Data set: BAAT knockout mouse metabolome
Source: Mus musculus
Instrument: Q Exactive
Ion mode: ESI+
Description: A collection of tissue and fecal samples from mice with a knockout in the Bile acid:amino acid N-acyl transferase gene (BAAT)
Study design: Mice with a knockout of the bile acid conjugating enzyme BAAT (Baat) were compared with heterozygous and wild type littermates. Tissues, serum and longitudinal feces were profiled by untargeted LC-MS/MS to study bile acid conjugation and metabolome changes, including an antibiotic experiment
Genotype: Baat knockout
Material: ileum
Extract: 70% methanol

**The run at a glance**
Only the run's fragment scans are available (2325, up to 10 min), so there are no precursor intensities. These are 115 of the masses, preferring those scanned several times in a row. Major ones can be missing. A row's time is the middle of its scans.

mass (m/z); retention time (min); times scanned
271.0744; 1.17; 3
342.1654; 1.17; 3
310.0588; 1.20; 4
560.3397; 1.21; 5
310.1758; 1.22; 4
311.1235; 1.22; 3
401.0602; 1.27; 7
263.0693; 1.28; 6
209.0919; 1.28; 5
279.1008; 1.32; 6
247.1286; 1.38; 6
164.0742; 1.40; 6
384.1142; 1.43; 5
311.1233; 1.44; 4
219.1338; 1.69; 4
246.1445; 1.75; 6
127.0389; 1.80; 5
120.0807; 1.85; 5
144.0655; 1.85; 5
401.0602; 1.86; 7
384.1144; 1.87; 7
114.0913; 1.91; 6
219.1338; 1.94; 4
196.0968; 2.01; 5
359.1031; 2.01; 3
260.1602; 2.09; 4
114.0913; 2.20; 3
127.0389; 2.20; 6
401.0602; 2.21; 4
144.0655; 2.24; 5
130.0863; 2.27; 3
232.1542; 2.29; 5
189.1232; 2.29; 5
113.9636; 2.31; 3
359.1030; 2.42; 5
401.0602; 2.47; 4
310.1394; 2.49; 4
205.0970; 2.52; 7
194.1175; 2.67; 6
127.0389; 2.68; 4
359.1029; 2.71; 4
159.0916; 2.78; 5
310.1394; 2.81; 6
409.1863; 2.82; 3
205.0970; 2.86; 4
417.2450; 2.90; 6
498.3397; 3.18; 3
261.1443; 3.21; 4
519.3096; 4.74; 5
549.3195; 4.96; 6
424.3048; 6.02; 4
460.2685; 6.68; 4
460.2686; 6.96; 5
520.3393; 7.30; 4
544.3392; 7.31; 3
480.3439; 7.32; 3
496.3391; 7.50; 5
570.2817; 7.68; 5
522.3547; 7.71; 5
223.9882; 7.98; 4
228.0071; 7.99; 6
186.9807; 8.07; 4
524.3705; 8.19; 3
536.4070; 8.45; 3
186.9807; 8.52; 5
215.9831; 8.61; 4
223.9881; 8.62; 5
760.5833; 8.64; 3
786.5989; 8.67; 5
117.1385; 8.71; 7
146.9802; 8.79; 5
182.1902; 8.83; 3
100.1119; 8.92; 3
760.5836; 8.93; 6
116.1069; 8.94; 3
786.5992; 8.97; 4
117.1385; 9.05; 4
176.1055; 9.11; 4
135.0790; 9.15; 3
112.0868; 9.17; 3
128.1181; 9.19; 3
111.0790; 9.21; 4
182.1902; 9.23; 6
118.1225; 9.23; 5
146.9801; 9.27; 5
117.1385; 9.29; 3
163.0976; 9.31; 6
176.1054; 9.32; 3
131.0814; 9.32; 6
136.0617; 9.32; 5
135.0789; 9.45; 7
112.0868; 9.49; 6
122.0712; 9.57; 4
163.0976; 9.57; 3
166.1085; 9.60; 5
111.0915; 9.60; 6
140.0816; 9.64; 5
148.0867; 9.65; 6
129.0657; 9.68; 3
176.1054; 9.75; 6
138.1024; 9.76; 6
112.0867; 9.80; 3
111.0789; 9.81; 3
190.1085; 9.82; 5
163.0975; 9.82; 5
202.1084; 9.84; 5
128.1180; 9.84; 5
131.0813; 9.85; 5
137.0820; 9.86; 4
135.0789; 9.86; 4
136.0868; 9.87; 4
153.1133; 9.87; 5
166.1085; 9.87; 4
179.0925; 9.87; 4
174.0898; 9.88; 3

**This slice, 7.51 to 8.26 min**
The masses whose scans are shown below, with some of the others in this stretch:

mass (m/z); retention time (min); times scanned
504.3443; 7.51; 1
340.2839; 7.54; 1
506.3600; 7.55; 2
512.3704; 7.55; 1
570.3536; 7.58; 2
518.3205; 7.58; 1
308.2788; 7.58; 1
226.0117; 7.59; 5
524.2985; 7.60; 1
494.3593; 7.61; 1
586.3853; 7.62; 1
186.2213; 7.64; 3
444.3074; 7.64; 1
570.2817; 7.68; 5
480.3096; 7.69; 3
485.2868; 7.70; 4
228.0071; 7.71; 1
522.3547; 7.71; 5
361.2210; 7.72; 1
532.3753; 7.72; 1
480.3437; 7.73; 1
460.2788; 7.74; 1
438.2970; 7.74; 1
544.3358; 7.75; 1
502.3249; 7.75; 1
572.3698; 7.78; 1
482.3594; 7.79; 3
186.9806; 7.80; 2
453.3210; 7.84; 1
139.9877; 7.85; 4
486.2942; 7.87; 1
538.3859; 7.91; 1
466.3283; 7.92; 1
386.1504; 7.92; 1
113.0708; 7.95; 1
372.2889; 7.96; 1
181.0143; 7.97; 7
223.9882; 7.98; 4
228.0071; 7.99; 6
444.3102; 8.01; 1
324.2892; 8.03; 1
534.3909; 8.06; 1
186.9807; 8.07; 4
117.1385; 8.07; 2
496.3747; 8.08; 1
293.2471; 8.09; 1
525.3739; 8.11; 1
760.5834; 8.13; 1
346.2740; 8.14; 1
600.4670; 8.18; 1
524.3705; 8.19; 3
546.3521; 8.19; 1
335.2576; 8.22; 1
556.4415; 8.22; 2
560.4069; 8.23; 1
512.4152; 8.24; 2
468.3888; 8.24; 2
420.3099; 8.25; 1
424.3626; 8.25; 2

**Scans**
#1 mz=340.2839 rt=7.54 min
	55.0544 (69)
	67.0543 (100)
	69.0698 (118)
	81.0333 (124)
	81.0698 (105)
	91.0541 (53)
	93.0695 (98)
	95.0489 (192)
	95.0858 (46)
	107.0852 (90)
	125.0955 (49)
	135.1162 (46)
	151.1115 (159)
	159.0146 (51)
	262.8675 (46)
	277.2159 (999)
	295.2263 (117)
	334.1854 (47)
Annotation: Mass differences fit C2H7N to 295.2263. Fragment formulas: 277.2159 C18H29O2+, 151.1115 C10H15O+, 95.0489 C6H7O+. Likely formula C20H34O3 ([M+NH4]+, ion C20H38NO3+). Estimated probability 0.88.

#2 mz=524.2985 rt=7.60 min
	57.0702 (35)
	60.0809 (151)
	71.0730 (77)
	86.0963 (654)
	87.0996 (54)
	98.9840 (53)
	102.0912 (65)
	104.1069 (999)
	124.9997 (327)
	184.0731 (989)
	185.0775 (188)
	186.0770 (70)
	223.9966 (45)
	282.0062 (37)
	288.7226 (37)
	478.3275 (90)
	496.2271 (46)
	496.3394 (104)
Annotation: A weak lead: PC 16:1;O, C24H46NO9P, [M+H]+. Estimated probability 0.72.

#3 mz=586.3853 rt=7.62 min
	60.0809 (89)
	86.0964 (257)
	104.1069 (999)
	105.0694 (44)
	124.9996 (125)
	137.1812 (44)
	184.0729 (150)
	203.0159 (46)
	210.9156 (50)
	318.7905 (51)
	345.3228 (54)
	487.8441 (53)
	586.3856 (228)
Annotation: Fragment formulas: 184.0729 C5H15NO4P+, 104.1069 C5H14NO+, 86.0964 C5H12N+. A weak lead: LPC 23:4, C31H56NO7P, [M+H]+. Estimated probability 0.58.

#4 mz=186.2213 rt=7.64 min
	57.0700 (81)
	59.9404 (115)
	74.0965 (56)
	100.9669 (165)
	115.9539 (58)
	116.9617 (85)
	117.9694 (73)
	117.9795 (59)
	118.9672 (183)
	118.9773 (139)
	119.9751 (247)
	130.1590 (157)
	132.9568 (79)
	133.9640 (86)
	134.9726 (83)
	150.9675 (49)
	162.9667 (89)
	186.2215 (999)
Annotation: Mass differences fit C4H8 to 130.1590. The ion is C12H28N+.

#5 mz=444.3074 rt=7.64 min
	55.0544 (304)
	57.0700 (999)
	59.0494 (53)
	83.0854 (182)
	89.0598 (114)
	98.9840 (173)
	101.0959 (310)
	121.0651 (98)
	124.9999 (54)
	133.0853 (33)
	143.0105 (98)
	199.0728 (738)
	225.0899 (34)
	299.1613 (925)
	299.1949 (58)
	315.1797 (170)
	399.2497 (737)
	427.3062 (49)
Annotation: Mass differences fit C2H7N to 399.2497. Likely formula C20H43O7P ([M+NH4]+, ion C20H47NO7P+). This scan alone may not settle the call. Estimated probability 0.80.

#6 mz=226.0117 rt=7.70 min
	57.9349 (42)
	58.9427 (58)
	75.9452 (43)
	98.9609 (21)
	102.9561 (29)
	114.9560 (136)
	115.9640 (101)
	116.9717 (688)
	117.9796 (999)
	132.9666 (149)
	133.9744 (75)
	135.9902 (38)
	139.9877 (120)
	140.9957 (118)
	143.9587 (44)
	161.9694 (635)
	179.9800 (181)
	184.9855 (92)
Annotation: Likely inorganic or metal-containing ion. Estimated probability 0.80.

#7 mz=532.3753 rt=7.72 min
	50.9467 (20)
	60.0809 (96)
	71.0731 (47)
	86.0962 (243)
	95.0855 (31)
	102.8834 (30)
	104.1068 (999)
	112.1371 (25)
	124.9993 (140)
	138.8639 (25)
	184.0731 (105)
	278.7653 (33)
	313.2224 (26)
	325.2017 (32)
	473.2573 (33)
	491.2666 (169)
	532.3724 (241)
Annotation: A weak lead: LPC O-20:3, C28H54NO6P, [M+H]+. Estimated probability 0.78.

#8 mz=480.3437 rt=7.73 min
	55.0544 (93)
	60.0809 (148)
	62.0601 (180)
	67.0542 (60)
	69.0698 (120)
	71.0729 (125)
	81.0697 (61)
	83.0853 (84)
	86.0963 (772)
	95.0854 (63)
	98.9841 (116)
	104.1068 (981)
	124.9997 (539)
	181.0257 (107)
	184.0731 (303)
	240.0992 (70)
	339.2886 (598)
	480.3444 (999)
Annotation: Level 3: C24H50NO6P | [M+H]+ | LPC O-16:1 or isomer. The chain is known only by its carbons and double bonds.

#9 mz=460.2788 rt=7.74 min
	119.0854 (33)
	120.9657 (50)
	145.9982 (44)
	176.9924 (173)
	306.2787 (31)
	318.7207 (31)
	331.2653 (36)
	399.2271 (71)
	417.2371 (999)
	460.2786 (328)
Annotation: A weak lead: LPE O-16:1, C21H44NO6P, [M+Na]+. Estimated probability 0.54.

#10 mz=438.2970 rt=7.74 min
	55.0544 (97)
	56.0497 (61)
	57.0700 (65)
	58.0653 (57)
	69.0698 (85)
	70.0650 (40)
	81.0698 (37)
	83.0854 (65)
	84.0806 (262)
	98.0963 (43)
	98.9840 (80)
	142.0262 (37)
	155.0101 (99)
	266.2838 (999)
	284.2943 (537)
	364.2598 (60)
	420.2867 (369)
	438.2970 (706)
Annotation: Comes out with scan 9, and together they fit one molecule, C21H44NO6P, as [M+Na]+ there and [M+H]+ here. [M+H]+ of C21H44NO6P. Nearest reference: LPE O-16:1; the fit is partial. Class: ether lysophosphatidylethanolamine.

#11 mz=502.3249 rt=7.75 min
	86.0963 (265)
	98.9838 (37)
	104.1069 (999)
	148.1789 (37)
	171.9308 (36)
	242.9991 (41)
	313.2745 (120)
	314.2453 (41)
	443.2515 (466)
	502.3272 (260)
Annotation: Appears at about the same time as scan 8, and the two masses fit one molecule, C24H50NO6P, as [M+H]+ there and [M+Na]+ here. That would make the ion C24H50NNaO6P+.

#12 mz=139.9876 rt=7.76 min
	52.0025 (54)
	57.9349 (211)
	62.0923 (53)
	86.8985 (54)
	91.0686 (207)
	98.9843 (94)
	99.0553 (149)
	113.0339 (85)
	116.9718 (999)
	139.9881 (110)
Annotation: Likely inorganic or metal-containing ion. Estimated probability 0.80.

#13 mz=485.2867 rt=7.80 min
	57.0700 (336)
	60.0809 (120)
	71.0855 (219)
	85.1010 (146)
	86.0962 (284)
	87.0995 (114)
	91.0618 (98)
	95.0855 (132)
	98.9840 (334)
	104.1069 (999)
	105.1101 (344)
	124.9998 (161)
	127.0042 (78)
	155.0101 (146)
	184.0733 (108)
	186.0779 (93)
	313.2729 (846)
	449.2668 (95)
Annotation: By mass alone: 104.1069 C5H14NO+, 86.0962 C5H12N+, 85.1010 C6H13+, 71.0855 C5H11+, 57.0700 C4H9+. Commonly read as 104.1069 (choline), though other structures fit. No formula scored well. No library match.

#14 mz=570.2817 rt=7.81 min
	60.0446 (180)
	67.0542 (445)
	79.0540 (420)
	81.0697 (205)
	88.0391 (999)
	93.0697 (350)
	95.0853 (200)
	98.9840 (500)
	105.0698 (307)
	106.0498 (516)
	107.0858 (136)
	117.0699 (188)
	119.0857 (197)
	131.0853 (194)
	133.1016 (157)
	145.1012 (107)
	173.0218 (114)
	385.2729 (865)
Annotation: A weak lead: LPS 22:6, C28H44NO9P, [M+H]+. Estimated probability 0.58.

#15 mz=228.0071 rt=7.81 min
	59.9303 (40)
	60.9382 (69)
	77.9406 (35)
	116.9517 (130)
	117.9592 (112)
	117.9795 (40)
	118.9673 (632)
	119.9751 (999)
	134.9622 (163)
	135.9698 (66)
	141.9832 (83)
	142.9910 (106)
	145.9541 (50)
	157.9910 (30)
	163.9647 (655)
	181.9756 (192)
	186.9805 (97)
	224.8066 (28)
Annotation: Likely inorganic or metal-containing ion. Estimated probability 0.80.

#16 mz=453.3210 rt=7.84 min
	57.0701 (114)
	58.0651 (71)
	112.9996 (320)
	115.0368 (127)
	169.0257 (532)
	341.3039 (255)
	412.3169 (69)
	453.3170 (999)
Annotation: By mass alone: 58.0651 C3H8N+, 57.0701 C4H9+. No formula scored well. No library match.

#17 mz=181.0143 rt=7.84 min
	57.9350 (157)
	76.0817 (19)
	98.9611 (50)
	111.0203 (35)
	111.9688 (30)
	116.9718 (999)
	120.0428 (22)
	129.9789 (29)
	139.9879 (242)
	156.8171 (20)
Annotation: Likely inorganic or metal-containing ion. Estimated probability 0.80.

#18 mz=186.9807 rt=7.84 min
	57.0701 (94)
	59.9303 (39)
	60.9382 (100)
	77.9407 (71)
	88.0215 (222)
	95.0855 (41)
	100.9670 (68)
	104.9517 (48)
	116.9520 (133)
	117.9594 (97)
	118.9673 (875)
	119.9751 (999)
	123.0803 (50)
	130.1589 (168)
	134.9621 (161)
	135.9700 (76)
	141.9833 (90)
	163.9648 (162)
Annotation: Likely inorganic or metal-containing ion. Estimated probability 0.80.

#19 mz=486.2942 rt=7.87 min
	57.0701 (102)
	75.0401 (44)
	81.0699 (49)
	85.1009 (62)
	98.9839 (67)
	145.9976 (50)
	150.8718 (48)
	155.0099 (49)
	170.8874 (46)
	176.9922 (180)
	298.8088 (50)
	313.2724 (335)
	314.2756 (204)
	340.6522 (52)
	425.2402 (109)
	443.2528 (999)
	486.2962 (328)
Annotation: Likely the lipid LPE O-18:2 (C23H46NO6P, [M+Na]+). Estimated probability 0.83.

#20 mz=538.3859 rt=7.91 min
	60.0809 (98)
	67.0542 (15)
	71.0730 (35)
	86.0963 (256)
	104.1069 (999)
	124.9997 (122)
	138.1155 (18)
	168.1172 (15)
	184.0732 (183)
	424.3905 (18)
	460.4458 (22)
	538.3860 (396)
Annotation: Peaks explained: 184.0732 C5H15NO4P+, 104.1069 C5H14NO+, 86.0963 C5H12N+. A weak lead: LPC 19:0, C27H56NO7P, [M+H]+. Estimated probability 0.54.

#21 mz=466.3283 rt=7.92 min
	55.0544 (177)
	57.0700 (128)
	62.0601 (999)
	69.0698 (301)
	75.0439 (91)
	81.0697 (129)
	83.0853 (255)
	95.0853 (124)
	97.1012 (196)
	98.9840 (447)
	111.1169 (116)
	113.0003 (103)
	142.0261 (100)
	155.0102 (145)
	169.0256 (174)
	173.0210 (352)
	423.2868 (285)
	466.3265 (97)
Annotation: Likely formula C23H48NO6P ([M+H]+, ion C23H49NO6P+). Estimated probability 0.97. Likely class: Glycerophospholipids.

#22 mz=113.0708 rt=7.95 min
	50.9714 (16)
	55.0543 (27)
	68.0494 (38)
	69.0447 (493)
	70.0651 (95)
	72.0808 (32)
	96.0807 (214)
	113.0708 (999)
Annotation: Mass differences fit HNCO to 70.0651. [M+H]+ of C5H8N2O, probably OCCn1ccnc1. Estimated probability 0.75. Likely class: Azoles.
Structure candidates for C5H8N2O [M+H]+, most likely first: OCCn1ccnc1 (0.75); something else (0.25)

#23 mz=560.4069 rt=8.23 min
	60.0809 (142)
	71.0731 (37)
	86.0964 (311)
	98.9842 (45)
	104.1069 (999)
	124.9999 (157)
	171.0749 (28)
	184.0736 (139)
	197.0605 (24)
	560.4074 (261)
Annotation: Likely formula C30H58NO6P ([M+H]+, ion C30H59NO6P+). Estimated probability 0.97.

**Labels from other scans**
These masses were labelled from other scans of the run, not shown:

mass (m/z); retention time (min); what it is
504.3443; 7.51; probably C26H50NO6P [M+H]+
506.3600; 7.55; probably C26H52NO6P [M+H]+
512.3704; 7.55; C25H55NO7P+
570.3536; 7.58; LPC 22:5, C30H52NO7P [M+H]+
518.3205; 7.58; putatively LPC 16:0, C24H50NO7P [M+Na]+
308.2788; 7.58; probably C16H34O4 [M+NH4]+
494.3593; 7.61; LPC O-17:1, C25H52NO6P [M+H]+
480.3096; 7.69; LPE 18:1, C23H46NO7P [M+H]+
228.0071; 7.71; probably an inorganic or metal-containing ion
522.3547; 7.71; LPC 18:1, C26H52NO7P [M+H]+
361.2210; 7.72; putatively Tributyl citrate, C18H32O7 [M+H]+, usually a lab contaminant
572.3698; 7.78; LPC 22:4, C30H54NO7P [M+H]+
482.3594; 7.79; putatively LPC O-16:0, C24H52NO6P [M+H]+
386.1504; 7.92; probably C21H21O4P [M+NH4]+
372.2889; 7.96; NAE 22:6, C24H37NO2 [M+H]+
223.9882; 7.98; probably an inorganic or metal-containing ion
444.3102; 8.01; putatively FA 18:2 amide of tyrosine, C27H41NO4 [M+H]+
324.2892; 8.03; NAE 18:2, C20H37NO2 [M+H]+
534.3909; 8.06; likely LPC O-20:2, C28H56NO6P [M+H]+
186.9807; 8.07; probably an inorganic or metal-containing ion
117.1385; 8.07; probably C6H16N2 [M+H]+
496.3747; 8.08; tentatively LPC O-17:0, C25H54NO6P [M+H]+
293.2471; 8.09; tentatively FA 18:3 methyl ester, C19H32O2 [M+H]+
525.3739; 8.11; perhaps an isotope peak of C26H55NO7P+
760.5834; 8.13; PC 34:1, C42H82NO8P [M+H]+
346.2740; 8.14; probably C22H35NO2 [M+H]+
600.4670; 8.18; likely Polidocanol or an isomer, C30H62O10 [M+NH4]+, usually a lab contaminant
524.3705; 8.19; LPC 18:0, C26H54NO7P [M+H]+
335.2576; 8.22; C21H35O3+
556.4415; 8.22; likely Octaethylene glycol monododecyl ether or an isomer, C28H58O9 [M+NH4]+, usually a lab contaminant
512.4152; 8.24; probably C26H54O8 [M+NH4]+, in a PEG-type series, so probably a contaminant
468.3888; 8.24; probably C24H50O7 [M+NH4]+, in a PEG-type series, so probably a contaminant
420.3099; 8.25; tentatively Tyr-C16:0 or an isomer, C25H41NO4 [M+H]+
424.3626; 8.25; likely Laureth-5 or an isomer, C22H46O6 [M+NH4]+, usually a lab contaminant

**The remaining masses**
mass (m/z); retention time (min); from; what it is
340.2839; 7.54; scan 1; probably C20H34O3 [M+NH4]+
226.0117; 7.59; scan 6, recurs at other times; probably an inorganic or metal-containing ion (perhaps background, or a peak's tail)
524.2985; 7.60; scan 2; tentatively PC 16:1;O, C24H46NO9P [M+H]+
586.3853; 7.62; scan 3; tentatively LPC 23:4, C31H56NO7P [M+H]+
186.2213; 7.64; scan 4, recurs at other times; probably C12H28N+ (perhaps background, or a peak's tail)
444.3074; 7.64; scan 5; probably C20H43O7P [M+NH4]+
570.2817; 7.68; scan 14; tentatively LPS 22:6, C28H44NO9P [M+H]+
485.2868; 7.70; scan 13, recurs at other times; unknown (perhaps background, or a peak's tail)
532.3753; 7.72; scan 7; tentatively LPC O-20:3, C28H54NO6P [M+H]+
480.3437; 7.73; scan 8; tentatively LPC O-16:1 or an isomer, C24H50NO6P [M+H]+
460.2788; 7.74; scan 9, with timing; probably [M+Na]+ of the molecule that gives 438.2970 (tentatively LPE O-16:1 or an isomer)
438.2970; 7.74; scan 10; tentatively LPE O-16:1 or an isomer, C21H44NO6P [M+H]+
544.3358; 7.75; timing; probably [M+Na]+ of the molecule that gives 522.3547 (LPC 18:1)
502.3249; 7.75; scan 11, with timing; probably [M+Na]+ of the molecule that gives 480.3437 (tentatively LPC O-16:1 or an isomer)
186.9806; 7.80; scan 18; probably an inorganic or metal-containing ion
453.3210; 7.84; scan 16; unknown
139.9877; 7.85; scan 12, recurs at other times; probably an inorganic or metal-containing ion (perhaps background, or a peak's tail)
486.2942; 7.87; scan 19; likely LPE O-18:2, C23H46NO6P [M+Na]+
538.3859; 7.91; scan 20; tentatively LPC 19:0, C27H56NO7P [M+H]+
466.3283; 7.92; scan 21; probably C23H48NO6P [M+H]+
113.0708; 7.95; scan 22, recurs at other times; likely OCCn1ccnc1, C5H8N2O [M+H]+ (perhaps background, or a peak's tail)
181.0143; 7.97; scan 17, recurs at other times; probably an inorganic or metal-containing ion (perhaps background, or a peak's tail)
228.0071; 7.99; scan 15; probably an inorganic or metal-containing ion
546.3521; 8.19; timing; probably [M+Na]+ of the molecule that gives 524.3705 (LPC 18:0)
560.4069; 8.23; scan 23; probably C30H58NO6P [M+H]+

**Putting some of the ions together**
- At 7.71 min, 2 masses probably come from one molecule, LPC 18:1 (C26H52NO7P): 522.3547 [M+H]+ and 544.3358 [M+Na]+.
- At 7.73 min, 2 masses probably come from one molecule, tentatively LPC O-16:1 or an isomer (C24H50NO6P): 480.3437 [M+H]+ and 502.3249 [M+Na]+.
- At 7.74 min, 2 masses probably come from one molecule, tentatively LPE O-16:1 or an isomer (C21H44NO6P): 438.2970 [M+H]+ and 460.2788 [M+Na]+.
- At 8.19 min, 2 masses probably come from one molecule, LPC 18:0 (C26H54NO7P): 524.3705 [M+H]+ and 546.3521 [M+Na]+.